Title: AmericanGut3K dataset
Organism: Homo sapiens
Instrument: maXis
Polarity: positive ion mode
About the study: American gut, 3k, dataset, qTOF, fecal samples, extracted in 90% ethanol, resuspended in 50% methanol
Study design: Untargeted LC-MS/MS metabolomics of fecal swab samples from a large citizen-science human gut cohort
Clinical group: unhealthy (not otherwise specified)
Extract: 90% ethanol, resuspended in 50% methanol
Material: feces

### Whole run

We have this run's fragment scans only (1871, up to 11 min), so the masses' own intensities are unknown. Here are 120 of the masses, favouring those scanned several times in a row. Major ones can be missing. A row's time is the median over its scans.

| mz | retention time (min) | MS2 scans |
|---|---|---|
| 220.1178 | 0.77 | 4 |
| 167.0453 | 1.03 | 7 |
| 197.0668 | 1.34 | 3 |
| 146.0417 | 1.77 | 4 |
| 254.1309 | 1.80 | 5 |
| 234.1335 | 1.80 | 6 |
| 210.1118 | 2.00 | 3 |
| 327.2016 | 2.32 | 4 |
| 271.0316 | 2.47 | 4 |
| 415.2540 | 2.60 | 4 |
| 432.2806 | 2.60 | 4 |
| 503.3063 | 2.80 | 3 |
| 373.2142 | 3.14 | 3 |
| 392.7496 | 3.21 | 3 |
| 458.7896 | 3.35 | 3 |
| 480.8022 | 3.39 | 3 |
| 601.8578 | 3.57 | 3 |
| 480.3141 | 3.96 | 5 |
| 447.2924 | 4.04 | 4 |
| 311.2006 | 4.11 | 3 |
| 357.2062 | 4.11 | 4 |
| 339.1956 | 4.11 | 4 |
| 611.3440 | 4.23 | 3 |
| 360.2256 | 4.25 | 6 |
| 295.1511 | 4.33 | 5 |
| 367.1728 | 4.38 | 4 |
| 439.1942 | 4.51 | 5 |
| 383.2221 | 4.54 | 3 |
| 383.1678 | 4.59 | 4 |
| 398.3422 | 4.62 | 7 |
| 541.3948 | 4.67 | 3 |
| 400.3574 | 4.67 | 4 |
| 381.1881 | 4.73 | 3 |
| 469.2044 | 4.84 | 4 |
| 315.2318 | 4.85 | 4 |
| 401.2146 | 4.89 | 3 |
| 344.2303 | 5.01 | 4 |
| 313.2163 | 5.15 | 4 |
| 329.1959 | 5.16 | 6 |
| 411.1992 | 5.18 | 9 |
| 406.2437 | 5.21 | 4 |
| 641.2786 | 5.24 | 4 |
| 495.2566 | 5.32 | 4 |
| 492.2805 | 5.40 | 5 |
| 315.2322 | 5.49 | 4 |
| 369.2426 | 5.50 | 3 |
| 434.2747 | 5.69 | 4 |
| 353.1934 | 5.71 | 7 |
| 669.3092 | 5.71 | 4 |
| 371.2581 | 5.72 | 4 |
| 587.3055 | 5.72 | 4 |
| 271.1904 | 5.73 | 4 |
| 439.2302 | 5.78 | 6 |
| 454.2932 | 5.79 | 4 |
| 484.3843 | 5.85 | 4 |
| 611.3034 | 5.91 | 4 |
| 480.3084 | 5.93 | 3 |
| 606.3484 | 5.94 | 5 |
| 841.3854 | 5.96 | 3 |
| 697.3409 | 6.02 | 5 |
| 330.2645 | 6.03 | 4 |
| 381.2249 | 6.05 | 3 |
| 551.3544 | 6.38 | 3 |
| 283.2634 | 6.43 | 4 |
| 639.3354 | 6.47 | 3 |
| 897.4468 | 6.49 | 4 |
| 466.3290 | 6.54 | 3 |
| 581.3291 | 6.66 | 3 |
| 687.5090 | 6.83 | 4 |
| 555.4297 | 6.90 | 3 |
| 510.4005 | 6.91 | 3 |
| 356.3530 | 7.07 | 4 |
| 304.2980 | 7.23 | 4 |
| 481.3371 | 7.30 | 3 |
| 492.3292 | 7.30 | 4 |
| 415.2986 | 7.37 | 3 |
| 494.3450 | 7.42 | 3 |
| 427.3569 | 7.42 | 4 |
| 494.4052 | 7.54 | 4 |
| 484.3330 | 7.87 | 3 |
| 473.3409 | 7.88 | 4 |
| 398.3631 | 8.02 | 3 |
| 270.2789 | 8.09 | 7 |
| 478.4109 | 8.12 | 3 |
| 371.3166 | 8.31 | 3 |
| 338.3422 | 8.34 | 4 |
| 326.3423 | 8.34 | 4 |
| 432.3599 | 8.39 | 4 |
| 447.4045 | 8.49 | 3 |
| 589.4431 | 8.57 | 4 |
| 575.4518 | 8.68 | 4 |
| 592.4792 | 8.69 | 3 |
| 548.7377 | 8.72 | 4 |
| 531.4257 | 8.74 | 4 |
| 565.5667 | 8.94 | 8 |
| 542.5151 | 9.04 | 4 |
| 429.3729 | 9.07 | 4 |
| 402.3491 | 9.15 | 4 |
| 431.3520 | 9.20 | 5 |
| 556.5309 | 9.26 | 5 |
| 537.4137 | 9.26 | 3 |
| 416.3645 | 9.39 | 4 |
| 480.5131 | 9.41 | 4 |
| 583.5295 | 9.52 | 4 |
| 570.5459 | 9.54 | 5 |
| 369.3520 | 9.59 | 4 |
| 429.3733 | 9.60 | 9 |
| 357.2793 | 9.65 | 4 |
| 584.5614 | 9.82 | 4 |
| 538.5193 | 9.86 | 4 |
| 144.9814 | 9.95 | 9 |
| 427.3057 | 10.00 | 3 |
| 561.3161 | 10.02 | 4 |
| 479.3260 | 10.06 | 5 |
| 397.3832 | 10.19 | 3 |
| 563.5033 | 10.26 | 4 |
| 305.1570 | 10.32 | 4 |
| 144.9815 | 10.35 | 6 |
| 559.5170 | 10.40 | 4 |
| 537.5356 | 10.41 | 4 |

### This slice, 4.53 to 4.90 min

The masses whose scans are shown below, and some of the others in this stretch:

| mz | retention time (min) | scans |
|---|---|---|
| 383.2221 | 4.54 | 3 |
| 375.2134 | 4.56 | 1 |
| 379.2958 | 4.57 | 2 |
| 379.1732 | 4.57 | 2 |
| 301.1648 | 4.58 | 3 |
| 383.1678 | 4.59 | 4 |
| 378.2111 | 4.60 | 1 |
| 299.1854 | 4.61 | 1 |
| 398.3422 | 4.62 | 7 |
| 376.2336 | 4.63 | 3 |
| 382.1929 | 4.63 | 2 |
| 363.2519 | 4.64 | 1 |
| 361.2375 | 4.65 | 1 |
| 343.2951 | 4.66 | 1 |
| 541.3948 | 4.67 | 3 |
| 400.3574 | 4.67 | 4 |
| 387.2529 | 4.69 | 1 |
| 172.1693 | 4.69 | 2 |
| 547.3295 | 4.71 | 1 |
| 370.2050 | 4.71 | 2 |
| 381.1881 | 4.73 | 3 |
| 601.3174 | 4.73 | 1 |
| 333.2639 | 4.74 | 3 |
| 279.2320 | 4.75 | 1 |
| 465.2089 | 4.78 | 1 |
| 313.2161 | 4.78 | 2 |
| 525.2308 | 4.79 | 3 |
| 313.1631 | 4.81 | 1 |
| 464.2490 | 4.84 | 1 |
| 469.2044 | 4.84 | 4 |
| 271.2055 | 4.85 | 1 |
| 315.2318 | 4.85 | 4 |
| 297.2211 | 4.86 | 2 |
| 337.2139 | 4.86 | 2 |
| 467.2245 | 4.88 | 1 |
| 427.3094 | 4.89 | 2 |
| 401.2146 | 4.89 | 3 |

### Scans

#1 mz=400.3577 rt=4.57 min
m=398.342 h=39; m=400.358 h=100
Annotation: Ion formula probably C27H46NO+.

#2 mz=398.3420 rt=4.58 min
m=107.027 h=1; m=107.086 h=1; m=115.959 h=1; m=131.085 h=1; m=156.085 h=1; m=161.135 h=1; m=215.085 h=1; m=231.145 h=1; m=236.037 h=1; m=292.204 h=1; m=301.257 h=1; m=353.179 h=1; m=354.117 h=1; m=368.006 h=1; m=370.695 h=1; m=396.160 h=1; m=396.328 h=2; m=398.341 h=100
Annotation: Ion formula probably C27H44NO+.

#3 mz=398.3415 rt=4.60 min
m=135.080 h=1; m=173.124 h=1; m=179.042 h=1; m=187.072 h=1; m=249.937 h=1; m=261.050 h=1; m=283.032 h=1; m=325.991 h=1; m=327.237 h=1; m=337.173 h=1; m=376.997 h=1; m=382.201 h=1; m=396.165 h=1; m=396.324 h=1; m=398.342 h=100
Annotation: Ion formula probably C27H44NO+. A better scan would help confirm this.

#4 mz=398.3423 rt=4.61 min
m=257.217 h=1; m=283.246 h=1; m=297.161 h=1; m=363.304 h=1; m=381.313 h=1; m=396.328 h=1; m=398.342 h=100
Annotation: The ion is C27H44NO+.

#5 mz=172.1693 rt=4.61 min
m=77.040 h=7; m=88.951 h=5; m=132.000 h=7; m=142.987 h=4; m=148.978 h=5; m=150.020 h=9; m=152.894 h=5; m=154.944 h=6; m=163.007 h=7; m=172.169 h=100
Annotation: Ion formula probably C10H22NO+.

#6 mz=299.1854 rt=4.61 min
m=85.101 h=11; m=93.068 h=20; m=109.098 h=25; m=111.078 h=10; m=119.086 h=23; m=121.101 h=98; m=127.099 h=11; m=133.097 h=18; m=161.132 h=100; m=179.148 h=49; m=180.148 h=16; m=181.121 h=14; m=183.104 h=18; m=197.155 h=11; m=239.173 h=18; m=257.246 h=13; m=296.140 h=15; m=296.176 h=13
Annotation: Likely formula C16H26O5 ([M+H]+, ion C16H27O5+).

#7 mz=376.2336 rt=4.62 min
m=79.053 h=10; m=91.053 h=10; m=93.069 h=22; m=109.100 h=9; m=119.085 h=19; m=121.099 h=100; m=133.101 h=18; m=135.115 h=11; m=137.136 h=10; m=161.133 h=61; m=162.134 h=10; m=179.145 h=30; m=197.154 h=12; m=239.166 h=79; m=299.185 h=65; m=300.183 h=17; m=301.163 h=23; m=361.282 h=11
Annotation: The ion is C18H34NO7+. A better scan would help confirm this.

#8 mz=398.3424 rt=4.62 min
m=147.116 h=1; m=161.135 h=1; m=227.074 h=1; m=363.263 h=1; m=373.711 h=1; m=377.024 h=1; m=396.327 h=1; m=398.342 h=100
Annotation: Ion formula probably C27H44NO+.

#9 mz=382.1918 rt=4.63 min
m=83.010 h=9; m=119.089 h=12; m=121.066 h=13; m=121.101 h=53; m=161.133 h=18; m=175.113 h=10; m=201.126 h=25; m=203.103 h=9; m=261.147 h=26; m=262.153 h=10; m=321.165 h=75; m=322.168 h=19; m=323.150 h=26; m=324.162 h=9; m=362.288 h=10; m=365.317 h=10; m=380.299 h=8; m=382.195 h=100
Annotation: Ion formula probably C18H30NaO7+. What was isolated is the M+1 isotope of that ion. Estimated probability 0.52.

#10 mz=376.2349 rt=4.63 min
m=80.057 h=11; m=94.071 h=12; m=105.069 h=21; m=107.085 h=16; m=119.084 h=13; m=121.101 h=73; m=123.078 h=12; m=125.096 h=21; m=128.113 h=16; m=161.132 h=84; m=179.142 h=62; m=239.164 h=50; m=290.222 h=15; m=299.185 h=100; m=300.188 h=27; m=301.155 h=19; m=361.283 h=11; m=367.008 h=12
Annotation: Likely formula C18H30O7 ([M+NH4]+, ion C18H34NO7+). A better scan would help confirm this. Estimated probability 0.88.
Peak formulas, by exact mass: 105.069 C8H9+ | 107.085 C8H11+ | 121.101 C9H13+ | 125.096 C8H13O+ | 161.132 C12H17+ | 179.142 C12H19O+ | 239.164 C14H23O3+ | 299.185 C16H27O5+ (C2H7NO2 lost)

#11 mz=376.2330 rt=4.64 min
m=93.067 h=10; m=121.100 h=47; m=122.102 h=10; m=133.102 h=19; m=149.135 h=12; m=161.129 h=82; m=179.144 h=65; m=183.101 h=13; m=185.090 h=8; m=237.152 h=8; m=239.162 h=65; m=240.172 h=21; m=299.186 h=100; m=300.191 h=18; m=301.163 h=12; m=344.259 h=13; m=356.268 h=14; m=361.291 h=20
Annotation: The ion is C18H34NO7+. A better scan would help confirm this.

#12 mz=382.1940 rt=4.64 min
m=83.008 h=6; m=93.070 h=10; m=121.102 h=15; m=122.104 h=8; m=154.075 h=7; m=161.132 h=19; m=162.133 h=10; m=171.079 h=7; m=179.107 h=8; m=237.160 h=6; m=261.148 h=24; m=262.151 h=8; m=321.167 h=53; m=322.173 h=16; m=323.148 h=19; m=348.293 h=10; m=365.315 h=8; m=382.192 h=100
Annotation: Small ions: 161.132 C12H17+, 121.102 C9H13+, 93.070 C7H9+. Formula: undetermined. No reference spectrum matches.

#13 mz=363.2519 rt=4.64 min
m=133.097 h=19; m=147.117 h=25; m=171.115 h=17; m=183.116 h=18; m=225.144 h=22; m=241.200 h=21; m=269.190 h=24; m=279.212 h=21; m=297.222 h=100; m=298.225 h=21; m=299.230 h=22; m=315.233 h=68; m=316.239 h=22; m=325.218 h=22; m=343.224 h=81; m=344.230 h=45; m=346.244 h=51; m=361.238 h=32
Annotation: The ion is C22H35O4+. A better scan would help confirm this.

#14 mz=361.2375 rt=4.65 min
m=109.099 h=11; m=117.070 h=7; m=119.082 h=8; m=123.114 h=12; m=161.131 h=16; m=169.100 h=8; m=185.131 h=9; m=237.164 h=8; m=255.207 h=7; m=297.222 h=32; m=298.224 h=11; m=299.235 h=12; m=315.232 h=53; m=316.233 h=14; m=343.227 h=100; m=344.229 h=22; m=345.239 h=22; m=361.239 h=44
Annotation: The ion is C22H33O4+. A better scan would help confirm this. Estimated probability 0.97.
Peak formulas, by exact mass: 117.070 C9H9+ | 169.100 C13H13+ | 297.222 C21H29O+ (CH2O2 + H2O lost) | 299.235 C21H31O+ (CH2O3 lost) | 315.232 C21H31O2+ (CH2O2 lost) | 343.227 C22H31O3+ (H2O lost) | 361.239 precursor

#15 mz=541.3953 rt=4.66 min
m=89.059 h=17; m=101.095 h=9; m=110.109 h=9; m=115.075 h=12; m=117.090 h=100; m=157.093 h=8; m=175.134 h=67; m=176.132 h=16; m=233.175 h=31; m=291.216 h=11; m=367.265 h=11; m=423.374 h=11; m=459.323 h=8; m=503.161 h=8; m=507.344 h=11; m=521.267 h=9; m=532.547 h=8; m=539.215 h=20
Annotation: Likely PPG (9), CC(O)COC(C)COC(C)COC(C)COC(C)COC(C)COC(C)COC(C)COC(C)CO (C27H56O10, [M+H]+). Estimated probability 0.83. Class: Organooxygen compounds.
Structure candidates for C27H56O10 [M+H]+, most likely first: PPG (9), CC(O)COC(C)COC(C)COC(C)COC(C)COC(C)COC(C)COC(C)COC(C)CO, p=0.83 | something else, p=0.17
Peak formulas, by exact mass: 89.059 C4H9O2+ (*COC(C)CO) | 101.095 C6H13O+ | 115.075 C6H11O2+ | 117.090 C6H13O2+ | 233.175 C12H25O4+ | 291.216 C15H31O5+

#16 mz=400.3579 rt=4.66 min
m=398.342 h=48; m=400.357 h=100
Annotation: The ion is C27H46NO+. A better scan would help confirm this.

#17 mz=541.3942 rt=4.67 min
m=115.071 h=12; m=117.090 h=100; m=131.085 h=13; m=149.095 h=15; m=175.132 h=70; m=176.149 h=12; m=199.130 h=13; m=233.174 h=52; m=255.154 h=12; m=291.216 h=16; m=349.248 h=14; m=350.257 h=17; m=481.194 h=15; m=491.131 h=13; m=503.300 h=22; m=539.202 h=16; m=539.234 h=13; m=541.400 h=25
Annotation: Likely PPG (9), CC(O)COC(C)COC(C)COC(C)COC(C)COC(C)COC(C)COC(C)COC(C)CO (C27H56O10, [M+H]+). Estimated probability 0.83. Class: Organooxygen compounds.
Structure candidates for C27H56O10 [M+H]+, most likely first: PPG (9), CC(O)COC(C)COC(C)COC(C)COC(C)COC(C)COC(C)COC(C)COC(C)CO, p=0.83 | something else, p=0.17
Peak formulas, by exact mass: 117.090 C6H13O2+ | 131.085 C10H11+ | 149.095 C10H13O+ | 175.132 C9H19O3+ | 233.174 C12H25O4+ | 291.216 C15H31O5+

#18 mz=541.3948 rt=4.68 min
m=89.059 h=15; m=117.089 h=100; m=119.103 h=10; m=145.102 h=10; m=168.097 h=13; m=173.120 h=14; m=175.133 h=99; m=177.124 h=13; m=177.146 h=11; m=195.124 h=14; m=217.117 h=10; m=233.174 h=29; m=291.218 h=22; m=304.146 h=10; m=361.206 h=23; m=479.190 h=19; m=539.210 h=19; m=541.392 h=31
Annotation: The ion is C27H57O10+. A better scan would help confirm this.

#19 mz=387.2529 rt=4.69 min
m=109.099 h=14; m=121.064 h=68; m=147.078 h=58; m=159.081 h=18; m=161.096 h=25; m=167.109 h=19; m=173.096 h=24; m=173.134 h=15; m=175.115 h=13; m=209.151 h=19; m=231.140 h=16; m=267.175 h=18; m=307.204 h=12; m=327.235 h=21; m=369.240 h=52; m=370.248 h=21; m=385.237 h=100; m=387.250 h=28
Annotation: Likely formula C24H34O4 ([M+H]+, ion C24H35O4+).

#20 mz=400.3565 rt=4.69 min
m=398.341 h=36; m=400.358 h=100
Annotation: The ion is C27H46NO+. A better scan would help confirm this.

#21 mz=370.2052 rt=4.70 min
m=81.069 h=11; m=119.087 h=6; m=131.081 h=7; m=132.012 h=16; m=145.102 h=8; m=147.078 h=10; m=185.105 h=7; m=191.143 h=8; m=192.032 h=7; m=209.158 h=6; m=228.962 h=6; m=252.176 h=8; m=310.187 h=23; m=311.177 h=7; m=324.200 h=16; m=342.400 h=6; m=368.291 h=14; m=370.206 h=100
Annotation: Ion formula probably C19H32NO4S+. A better scan would help confirm this.

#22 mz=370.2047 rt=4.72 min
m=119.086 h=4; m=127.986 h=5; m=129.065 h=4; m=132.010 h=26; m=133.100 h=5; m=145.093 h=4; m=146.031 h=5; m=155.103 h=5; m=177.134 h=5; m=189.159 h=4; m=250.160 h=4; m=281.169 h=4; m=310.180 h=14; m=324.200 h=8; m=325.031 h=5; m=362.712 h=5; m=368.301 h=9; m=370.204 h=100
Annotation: Ion formula probably C19H32NO4S+. A better scan would help confirm this.

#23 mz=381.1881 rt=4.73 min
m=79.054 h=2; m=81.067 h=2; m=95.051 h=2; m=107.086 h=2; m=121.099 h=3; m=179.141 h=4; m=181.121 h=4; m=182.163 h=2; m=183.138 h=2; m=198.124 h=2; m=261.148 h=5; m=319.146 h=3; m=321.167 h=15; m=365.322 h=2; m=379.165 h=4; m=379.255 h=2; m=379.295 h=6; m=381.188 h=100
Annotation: Ion formula probably C18H30NaO7+. Estimated probability 0.62.
Peak formulas, by exact mass: 79.054 C6H7+ | 107.086 C8H11+ | 179.141 C12H19O+ | 181.121 C11H17O2+ | 183.138 C11H19O2+ | 261.148 C16H21O3+ | 321.167 C16H26NaO5+ (C2H4O2 lost) | 381.188 precursor

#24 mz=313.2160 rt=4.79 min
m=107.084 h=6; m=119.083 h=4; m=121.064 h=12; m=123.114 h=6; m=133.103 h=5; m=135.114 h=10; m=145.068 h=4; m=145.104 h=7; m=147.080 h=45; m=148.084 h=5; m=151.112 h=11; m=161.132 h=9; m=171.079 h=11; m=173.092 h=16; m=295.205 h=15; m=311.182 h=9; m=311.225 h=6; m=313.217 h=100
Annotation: Likely formula C21H28O2 ([M+H]+, ion C21H29O2+). Estimated probability 0.74. Class: Steroids and steroid derivatives.
Structure candidates for C21H28O2 [M+H]+, most likely first: C=CC1CCC2C3CCC4=CC(=O)C=CC4(C)C3C(O)CC12C, p=0.14 | CC=C1C(O)CC2C3CCc4cc(OC)ccc4C3CCC12C, p=0.09 | 15beta-hydroxypregna-1,4,20-trien-3-one, C=CC1CC(O)C2C3CCC4=CC(=O)C=CC4(C)C3CCC12C, p=0.04 | something else, p=0.73
Peak formulas, by exact mass: 121.064 C8H9O+ | 147.080 C10H11O+ | 151.112 C10H15O+ | 161.132 C12H17+ | 171.079 C12H11O+ | 295.205 C21H27O+ (H2O lost) | 313.217 precursor

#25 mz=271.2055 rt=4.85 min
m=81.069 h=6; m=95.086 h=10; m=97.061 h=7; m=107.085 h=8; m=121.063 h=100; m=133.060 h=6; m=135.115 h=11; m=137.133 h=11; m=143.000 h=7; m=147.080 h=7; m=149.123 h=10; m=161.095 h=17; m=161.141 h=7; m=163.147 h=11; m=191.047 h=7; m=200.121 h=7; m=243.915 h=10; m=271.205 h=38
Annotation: The ion is C19H27O+. A better scan would help confirm this. Some main peaks are unassigned, so the spectrum may be mixed.

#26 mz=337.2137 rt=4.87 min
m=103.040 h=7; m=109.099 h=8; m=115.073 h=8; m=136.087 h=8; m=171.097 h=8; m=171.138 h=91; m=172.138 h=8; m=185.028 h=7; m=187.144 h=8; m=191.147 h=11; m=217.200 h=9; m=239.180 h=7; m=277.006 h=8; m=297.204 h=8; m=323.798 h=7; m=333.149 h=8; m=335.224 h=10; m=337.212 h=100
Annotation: Likely formula C21H30O2 ([M+Na]+, ion C21H30NaO2+). Another ion of the same compound would help confirm this. Estimated probability 0.74.
Peak formulas, by exact mass: 171.138 C10H19O2+ | 337.212 precursor

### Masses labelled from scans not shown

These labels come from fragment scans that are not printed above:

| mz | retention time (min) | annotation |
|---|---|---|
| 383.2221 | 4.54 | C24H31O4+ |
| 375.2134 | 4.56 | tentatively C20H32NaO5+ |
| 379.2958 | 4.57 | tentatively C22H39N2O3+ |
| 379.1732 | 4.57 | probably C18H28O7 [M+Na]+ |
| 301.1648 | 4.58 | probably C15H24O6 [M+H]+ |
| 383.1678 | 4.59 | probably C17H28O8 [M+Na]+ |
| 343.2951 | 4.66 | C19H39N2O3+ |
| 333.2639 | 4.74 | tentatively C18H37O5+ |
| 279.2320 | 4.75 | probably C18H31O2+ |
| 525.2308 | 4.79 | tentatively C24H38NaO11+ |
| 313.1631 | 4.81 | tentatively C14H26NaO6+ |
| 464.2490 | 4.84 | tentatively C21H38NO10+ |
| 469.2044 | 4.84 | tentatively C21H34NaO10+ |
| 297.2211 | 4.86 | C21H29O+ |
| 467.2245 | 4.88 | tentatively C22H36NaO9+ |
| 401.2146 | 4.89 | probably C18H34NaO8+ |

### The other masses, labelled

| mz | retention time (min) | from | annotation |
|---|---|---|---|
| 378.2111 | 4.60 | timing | probably [M+NH4]+ of the molecule that gives 383.1678 (C17H28O8) |
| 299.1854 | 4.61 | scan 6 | probably C16H26O5 [M+H]+ |
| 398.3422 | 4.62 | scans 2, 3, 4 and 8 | tentatively C27H44NO+ |
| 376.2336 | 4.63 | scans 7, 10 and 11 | probably C18H30O7 [M+NH4]+ |
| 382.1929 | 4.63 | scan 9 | perhaps an isotope peak of C18H30NaO7+ |
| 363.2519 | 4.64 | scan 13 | probably C22H35O4+ |
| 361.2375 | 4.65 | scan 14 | probably C22H33O4+ |
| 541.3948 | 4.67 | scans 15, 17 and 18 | likely PPG (9), C27H56O10 [M+H]+, usually a lab contaminant |
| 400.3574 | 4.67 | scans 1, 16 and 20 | tentatively C27H46NO+ |
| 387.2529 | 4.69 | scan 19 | probably C24H34O4 [M+H]+ |
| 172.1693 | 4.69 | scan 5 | tentatively C10H22NO+ |
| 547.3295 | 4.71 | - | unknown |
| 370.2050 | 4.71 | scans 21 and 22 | tentatively C19H32NO4S+ |
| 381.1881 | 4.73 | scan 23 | tentatively C18H30NaO7+ |
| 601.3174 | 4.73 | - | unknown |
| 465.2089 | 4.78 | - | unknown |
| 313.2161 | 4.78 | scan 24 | probably C21H28O2 [M+H]+ |
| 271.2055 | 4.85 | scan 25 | probably C19H27O+ (the spectrum may be mixed) |
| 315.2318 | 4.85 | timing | probably [M+H]+ of the molecule that gives 337.2139 (C21H30O2) |
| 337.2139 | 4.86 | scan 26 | probably C21H30O2 [M+Na]+ |
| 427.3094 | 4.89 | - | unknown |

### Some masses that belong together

- At 4.59 min, 2 masses probably come from one molecule, C17H28O8: 383.1678 [M+Na]+ and 378.2111 [M+NH4]+.
- At 4.86 min, 2 masses probably come from one molecule, C21H30O2: 337.2139 [M+Na]+ and 315.2318 [M+H]+.